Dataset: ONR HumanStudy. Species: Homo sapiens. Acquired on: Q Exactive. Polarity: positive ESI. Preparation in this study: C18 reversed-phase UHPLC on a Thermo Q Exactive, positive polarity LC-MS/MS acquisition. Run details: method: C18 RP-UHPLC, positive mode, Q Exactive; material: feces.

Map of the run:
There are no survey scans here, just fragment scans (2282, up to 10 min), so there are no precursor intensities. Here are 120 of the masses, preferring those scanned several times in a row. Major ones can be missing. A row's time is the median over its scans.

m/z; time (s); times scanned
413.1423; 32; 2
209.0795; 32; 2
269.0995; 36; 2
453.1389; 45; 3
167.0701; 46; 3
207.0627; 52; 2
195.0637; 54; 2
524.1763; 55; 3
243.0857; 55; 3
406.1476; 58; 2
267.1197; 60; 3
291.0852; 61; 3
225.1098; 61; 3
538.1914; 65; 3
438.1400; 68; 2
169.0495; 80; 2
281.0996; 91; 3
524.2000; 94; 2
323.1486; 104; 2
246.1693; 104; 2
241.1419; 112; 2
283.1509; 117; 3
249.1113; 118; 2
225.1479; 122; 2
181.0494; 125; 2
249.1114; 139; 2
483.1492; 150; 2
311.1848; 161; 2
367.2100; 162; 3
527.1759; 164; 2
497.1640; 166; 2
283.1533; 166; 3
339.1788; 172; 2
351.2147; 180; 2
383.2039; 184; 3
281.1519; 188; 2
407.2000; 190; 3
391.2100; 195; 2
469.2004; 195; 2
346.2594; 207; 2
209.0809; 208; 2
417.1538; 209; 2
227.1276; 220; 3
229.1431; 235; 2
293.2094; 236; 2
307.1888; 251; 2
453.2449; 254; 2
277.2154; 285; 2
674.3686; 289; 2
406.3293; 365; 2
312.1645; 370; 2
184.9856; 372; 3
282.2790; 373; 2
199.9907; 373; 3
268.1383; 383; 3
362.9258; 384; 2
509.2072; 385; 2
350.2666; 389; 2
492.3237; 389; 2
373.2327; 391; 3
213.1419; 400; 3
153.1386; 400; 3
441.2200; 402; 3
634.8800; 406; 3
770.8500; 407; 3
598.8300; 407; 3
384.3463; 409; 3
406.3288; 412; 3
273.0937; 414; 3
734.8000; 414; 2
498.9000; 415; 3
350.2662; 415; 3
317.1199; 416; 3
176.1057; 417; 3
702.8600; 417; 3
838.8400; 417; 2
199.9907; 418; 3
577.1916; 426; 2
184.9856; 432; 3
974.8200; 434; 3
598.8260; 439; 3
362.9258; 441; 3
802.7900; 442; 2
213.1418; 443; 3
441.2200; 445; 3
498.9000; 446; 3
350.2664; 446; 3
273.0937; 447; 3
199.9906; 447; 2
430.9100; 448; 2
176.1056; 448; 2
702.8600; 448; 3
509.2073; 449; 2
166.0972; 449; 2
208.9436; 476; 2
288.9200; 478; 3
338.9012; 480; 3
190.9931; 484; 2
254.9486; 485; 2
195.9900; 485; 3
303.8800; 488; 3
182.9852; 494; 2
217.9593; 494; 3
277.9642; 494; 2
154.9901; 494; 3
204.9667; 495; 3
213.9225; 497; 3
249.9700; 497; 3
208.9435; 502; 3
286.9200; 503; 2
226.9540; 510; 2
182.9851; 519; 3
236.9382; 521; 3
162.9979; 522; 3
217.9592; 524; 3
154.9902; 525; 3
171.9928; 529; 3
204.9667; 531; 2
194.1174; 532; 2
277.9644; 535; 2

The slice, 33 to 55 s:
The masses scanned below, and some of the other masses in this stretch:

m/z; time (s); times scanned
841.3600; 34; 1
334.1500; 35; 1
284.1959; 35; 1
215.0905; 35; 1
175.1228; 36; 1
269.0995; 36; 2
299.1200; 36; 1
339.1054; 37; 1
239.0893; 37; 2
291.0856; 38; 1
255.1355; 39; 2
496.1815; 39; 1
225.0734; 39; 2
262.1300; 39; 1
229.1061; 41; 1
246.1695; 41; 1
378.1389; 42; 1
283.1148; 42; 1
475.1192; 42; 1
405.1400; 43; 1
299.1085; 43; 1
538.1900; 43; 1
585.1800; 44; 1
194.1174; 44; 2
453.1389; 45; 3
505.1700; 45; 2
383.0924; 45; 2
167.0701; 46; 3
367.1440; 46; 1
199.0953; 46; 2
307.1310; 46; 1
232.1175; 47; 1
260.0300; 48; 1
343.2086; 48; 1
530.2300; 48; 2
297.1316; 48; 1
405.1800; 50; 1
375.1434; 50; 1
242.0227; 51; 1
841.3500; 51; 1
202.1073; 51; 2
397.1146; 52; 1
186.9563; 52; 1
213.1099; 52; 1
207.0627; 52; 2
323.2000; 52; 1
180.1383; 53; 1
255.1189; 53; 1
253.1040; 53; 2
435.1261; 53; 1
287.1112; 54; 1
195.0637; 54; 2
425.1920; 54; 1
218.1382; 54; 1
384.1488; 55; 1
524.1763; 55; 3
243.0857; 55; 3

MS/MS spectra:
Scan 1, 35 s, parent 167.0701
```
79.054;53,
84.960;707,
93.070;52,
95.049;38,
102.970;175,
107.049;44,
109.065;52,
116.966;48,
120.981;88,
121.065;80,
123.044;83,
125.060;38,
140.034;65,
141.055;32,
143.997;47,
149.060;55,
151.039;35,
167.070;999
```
Ion C9H11O3+, likely [M+H]+ of C9H10O3; structure open.

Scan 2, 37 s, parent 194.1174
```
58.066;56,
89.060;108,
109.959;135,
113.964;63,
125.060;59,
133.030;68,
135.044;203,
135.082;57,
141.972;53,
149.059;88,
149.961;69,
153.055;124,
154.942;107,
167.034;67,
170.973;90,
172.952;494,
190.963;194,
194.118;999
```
Ion C11H16NO2+, likely [M+H]+ of C11H15NO2; structure open.

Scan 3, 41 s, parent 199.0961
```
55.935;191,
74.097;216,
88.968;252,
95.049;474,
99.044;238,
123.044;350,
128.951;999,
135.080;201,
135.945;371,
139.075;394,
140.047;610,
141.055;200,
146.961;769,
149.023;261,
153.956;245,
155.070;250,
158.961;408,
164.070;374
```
Ion C10H15O4+, likely [M+H]+ of C10H14O4; structure open. Much of the strong signal is not assigned to this ion.

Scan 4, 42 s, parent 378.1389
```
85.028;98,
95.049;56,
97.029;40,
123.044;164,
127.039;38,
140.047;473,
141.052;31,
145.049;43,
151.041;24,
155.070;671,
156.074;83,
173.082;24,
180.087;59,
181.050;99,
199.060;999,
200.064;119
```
Glucosyringic acid, COc1cc(C(=O)O)cc(OC)c1OC1OC(CO)C(O)C(O)C1O or a close isomer (C15H20O10, [M+NH4]+). Estimated probability 0.94. Class: Tannins.
Chance of each structure for C15H20O10 [M+NH4]+:
  0.40 Glucosyringic acid, COc1cc(C(=O)O)cc(OC)c1OC1OC(CO)C(O)C(O)C1O
  0.12 Benzoic acid + 1O, 2MeO, O-Hex, COc1cc(C(=O)OC2OC(CO)C(O)C(O)C2O)cc(OC)c1O
  0.48 not listed
Assigned peaks:
  m/z 199.060 C9H11O5+ (C6H13NO5 lost)
  m/z 181.050 C9H9O4+ (C6H15NO6 lost)
  m/z 180.087 C6H14NO5+ (C9H10O5 lost)
  m/z 155.070 C8H11O3+
  m/z 145.049 C6H9O4+
  m/z 123.044 C7H7O2+
  m/z 95.049 C6H7O+
  m/z 85.028 C4H5O2+

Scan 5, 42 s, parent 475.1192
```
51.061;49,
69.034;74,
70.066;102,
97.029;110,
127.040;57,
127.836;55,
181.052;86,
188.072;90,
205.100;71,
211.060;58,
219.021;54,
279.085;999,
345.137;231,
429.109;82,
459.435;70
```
Low-mass fragments fit 97.029 C5H5O2+, 70.066 C4H8N+.

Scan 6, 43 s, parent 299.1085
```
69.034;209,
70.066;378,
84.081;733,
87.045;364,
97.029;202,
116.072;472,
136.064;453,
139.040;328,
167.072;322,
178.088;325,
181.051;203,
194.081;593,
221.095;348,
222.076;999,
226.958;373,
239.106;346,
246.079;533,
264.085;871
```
Low-mass fragments fit 116.072 C5H10NO2+, 87.045 C4H7O2+, 84.081 C5H10N+, 70.066 C4H8N+, 69.034 C4H5O+.

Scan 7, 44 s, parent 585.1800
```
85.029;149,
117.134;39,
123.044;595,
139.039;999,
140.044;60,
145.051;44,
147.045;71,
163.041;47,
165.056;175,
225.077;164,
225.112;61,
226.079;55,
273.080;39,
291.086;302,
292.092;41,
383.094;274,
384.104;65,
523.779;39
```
Ion C26H33O15+, likely [M+H]+ of C26H32O15; structure open. Estimated probability 0.97. Class: Flavonoids.
Assigned peaks:
  m/z 383.094 C17H19O10+
  m/z 291.086 C15H15O6+
  m/z 225.112 C12H17O4+
  m/z 225.077 C11H13O5+
  m/z 139.039 C7H7O3+
  m/z 123.044 C7H7O2+
  m/z 85.029 C4H5O2+

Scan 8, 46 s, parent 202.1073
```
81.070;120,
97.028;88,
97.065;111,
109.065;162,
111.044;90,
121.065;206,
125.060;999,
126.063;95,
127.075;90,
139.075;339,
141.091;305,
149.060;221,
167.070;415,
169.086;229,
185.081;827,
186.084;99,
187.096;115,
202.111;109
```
Ion formula C9H16NO4+; adduct and structure open. Estimated probability 1.00.
Assigned peaks:
  m/z 185.081 C9H13O4+ (NH3 lost)
  m/z 167.070 C9H11O3+ (H2O + NH3 lost)
  m/z 149.060 C9H9O2+ (2 H2O + NH3 lost)
  m/z 141.091 C8H13O2+ (CH3NO2 lost)
  m/z 139.075 C8H11O2+ (CH5NO2 lost)
  m/z 127.075 C7H11O2+ (C2H5NO2 lost)
  m/z 125.060 C7H9O2+ (C2H7NO2 lost)
  m/z 121.065 C8H9O+
  m/z 111.044 C6H7O2+ (C3H9NO2 lost)
  m/z 109.065 C7H9O+ (C2H7NO3 lost)
  m/z 97.065 C6H9O+ (C3H7NO3 lost)
  m/z 97.028 C5H5O2+ (C4H11NO2 lost)
  m/z 81.070 C6H9+ (C3H7NO4 lost)

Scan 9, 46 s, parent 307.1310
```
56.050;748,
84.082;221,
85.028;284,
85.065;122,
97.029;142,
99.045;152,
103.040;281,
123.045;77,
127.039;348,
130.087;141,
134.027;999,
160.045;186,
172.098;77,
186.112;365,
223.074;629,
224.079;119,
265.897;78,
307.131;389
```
Ion C12H23N2O5S+, likely [M+H]+ of C12H22N2O5S; structure open. Estimated probability 0.99. Class: Carboxylic acids and derivatives.
Chance of each structure for C12H22N2O5S [M+H]+:
  0.14 CCCCC(=O)NC(CCSCC(N)C(=O)O)C(=O)O
  0.86 not listed
Assigned peaks:
  m/z 307.131 C12H23N2O5S+ precursor
  m/z 223.074 C7H15N2O4S+ (C5H8O lost)
  m/z 186.112 C9H16NO3+ (C3H7NO2S lost)
  m/z 134.027 C4H8NO2S+ (C8H15NO3 lost)
  m/z 130.087 C6H12NO2+ (C6H11NO3S lost)
  m/z 127.039 C6H7O3+ (C6H16N2O2S lost)
  m/z 123.045 C7H7O2+
  m/z 103.040 C4H7O3+
  m/z 99.045 C5H7O2+
  m/z 97.029 C5H5O2+
  m/z 85.065 C5H9O+
  m/z 85.028 C4H5O2+
  m/z 84.082 C5H10N+
  m/z 56.050 C3H6N+

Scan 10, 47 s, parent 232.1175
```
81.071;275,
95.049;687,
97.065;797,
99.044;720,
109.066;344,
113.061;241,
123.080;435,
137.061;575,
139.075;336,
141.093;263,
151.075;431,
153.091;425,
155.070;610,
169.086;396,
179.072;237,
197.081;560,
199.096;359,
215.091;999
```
Ion formula probably C10H18NO5+. Estimated probability 0.76.
Assigned peaks:
  m/z 215.091 C10H15O5+ (NH3 lost)
  m/z 197.081 C10H13O4+ (H2O + NH3 lost)
  m/z 169.086 C9H13O3+ (CH5NO2 lost)
  m/z 155.070 C8H11O3+ (C2H7NO2 lost)
  m/z 153.091 C9H13O2+ (CH5NO3 lost)
  m/z 151.075 C9H11O2+
  m/z 139.075 C8H11O2+ (C2H7NO3 lost)
  m/z 113.061 C6H9O2+ (C4H9NO3 lost)
  m/z 109.066 C7H9O+ (C3H9NO4 lost)
  m/z 99.044 C5H7O2+ (C5H11NO3 lost)
  m/z 97.065 C6H9O+ (C4H9NO4 lost)
  m/z 95.049 C6H7O+ (C4H11NO4 lost)
  m/z 81.071 C6H9+ (C4H9NO5 lost)

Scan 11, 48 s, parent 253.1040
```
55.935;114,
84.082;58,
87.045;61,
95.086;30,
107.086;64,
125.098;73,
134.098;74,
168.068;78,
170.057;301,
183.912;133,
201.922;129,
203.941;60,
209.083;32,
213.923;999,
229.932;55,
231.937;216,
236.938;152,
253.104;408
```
Ion formula probably C11H18NaO5+. The call may need more than this one scan. Much of the strong signal is not assigned to this ion.

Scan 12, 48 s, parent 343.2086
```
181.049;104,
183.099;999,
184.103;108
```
Ion formula C16H32NaO6+; adduct and structure open. Estimated probability 0.99.
Assigned peaks:
  m/z 183.099 C8H16NaO3+ (C8H16O3 lost)

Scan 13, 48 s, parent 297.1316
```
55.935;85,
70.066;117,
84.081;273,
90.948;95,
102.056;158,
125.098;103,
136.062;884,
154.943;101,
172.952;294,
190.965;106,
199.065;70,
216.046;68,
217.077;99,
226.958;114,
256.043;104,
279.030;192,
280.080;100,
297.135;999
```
Low-mass fragments fit 102.056 C4H8NO2+, 84.081 C5H10N+, 70.066 C4H8N+.

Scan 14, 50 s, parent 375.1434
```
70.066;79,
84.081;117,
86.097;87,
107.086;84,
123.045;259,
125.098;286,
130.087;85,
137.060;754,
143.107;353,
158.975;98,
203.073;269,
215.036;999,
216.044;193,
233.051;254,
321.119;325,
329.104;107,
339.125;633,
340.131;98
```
Precursor loses C2H6O to 329.104. Low-mass fragments fit 123.045 C7H7O2+, 107.086 C8H11+, 86.097 C5H12N+, 84.081 C5H10N+, 70.066 C4H8N+.

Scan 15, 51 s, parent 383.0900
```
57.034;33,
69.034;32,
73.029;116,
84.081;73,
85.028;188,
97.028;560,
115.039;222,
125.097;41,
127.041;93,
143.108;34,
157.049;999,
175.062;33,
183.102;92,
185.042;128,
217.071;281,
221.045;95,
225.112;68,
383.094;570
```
Appears at about the same time as scan 4, and the two masses fit one molecule, C15H20O10, as [M+NH4]+ there and [M+Na]+ here. From this scan alone: Low-mass fragments fit 115.039 C5H7O3+, 85.028 C4H5O2+, 84.081 C5H10N+, 73.029 C3H5O2+. Formula candidates: C16H19N2O7S+, score 0.36.

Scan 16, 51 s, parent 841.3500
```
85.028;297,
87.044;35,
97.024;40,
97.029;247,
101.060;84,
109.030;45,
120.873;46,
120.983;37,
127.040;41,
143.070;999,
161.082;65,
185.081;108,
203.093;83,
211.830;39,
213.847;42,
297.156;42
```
Low-mass fragments fit 97.029 C5H5O2+, 85.028 C4H5O2+.

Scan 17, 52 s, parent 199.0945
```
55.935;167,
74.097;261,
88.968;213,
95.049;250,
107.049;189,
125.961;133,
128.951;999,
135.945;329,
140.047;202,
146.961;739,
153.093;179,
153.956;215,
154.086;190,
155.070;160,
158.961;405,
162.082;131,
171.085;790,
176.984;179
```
Ion formula C10H15O4+; adduct and structure open. This scan alone may not settle the call. Much of the strong signal is not assigned to this ion.

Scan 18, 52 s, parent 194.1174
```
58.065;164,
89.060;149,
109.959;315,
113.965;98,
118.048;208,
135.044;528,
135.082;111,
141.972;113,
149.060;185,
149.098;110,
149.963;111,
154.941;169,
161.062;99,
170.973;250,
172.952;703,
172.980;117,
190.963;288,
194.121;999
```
Precursor loses C2H7N to 149.060, C3H9N to 135.044. Low-mass fragments fit 89.060 C4H9O2+, 58.065 C3H8N+.

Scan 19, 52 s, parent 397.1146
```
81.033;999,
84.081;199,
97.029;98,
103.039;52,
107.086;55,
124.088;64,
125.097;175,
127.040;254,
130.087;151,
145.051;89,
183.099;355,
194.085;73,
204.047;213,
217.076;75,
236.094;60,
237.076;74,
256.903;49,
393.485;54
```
Low-mass fragments fit 130.087 C6H12NO2+, 107.086 C8H11+, 103.039 C4H7O3+, 84.081 C5H10N+.

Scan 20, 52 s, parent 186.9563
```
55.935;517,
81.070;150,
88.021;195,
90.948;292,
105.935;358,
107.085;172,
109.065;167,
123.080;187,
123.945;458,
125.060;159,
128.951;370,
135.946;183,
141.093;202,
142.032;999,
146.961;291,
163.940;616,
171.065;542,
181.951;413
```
Reads as inorganic or metal-containing ion. Estimated probability 0.80.

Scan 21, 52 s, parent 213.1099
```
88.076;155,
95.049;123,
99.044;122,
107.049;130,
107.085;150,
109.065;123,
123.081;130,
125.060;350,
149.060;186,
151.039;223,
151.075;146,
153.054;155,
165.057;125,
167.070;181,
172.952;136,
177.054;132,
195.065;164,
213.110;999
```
Low-mass fragments fit 88.076 C4H10NO+.

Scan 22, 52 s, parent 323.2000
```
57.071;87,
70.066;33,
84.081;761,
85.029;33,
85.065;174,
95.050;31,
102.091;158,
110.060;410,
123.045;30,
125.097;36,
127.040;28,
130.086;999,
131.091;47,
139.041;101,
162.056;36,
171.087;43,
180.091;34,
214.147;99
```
Low-mass fragments fit 85.065 C5H9O+, 84.081 C5H10N+, 57.071 C4H9+.

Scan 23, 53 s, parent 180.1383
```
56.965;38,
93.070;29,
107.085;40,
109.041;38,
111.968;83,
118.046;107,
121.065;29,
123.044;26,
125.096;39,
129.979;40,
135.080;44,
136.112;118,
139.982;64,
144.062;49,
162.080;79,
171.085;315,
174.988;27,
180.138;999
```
Ion formula probably C11H18NO+.

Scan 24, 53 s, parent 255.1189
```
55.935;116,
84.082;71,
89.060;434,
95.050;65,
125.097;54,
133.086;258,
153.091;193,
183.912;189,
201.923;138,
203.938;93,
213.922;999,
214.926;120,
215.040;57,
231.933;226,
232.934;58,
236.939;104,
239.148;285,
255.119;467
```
Low-mass fragments fit 95.050 C6H7O+, 89.060 C4H9O2+, 84.082 C5H10N+.

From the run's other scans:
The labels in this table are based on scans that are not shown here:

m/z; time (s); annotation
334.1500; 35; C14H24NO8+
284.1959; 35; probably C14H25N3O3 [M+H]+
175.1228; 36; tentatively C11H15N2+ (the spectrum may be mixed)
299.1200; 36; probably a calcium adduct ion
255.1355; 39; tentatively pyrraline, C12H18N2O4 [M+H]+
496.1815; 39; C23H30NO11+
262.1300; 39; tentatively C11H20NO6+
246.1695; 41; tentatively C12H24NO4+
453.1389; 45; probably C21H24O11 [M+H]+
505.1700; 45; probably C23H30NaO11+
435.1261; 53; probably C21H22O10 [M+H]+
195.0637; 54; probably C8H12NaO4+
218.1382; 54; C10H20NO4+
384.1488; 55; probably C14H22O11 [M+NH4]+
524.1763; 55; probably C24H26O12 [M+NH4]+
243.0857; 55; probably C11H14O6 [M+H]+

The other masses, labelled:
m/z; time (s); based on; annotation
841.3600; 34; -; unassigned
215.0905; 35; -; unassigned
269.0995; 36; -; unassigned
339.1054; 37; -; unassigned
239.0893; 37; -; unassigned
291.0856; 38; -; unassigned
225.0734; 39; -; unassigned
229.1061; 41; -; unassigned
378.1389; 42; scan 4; Glucosyringic acid or an isomer, C15H20O10 [M+NH4]+
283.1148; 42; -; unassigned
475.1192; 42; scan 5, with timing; probably [M+Na]+ of the molecule that gives 453.1389 (C21H24O11)
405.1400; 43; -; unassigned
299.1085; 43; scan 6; unassigned
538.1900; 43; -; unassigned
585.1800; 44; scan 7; probably C26H32O15 [M+H]+
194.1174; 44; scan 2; probably C11H15NO2 [M+H]+
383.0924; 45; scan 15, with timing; probably [M+Na]+ of the molecule that gives 378.1389 (Glucosyringic acid or an isomer)
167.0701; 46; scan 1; probably C9H10O3 [M+H]+
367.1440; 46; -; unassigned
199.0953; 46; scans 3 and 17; probably C10H14O4 [M+H]+ (the spectrum may be mixed)
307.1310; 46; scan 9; probably C12H22N2O5S [M+H]+
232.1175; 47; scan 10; tentatively C10H18NO5+
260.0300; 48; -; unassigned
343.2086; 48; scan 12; C16H32NaO6+
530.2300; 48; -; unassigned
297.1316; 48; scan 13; unassigned
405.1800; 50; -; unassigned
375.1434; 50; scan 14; unassigned
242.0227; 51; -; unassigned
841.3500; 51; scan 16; unassigned
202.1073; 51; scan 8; C9H16NO4+
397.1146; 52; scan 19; unassigned
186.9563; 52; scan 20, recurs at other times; probably an inorganic or metal-containing ion (perhaps background, or a peak's tail)
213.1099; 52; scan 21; unassigned
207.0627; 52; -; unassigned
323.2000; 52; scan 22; unassigned
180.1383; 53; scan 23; tentatively C11H18NO+
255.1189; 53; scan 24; unassigned
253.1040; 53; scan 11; tentatively C11H18NaO5+ (the spectrum may be mixed)
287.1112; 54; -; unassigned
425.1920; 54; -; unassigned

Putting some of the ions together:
- At 42 s, 2 masses probably come from one molecule, Glucosyringic acid or an isomer (C15H20O10): 378.1389 [M+NH4]+ and 383.0924 [M+Na]+.
- At 45 s, 2 masses probably come from one molecule, C21H24O11: 453.1389 [M+H]+ and 475.1192 [M+Na]+.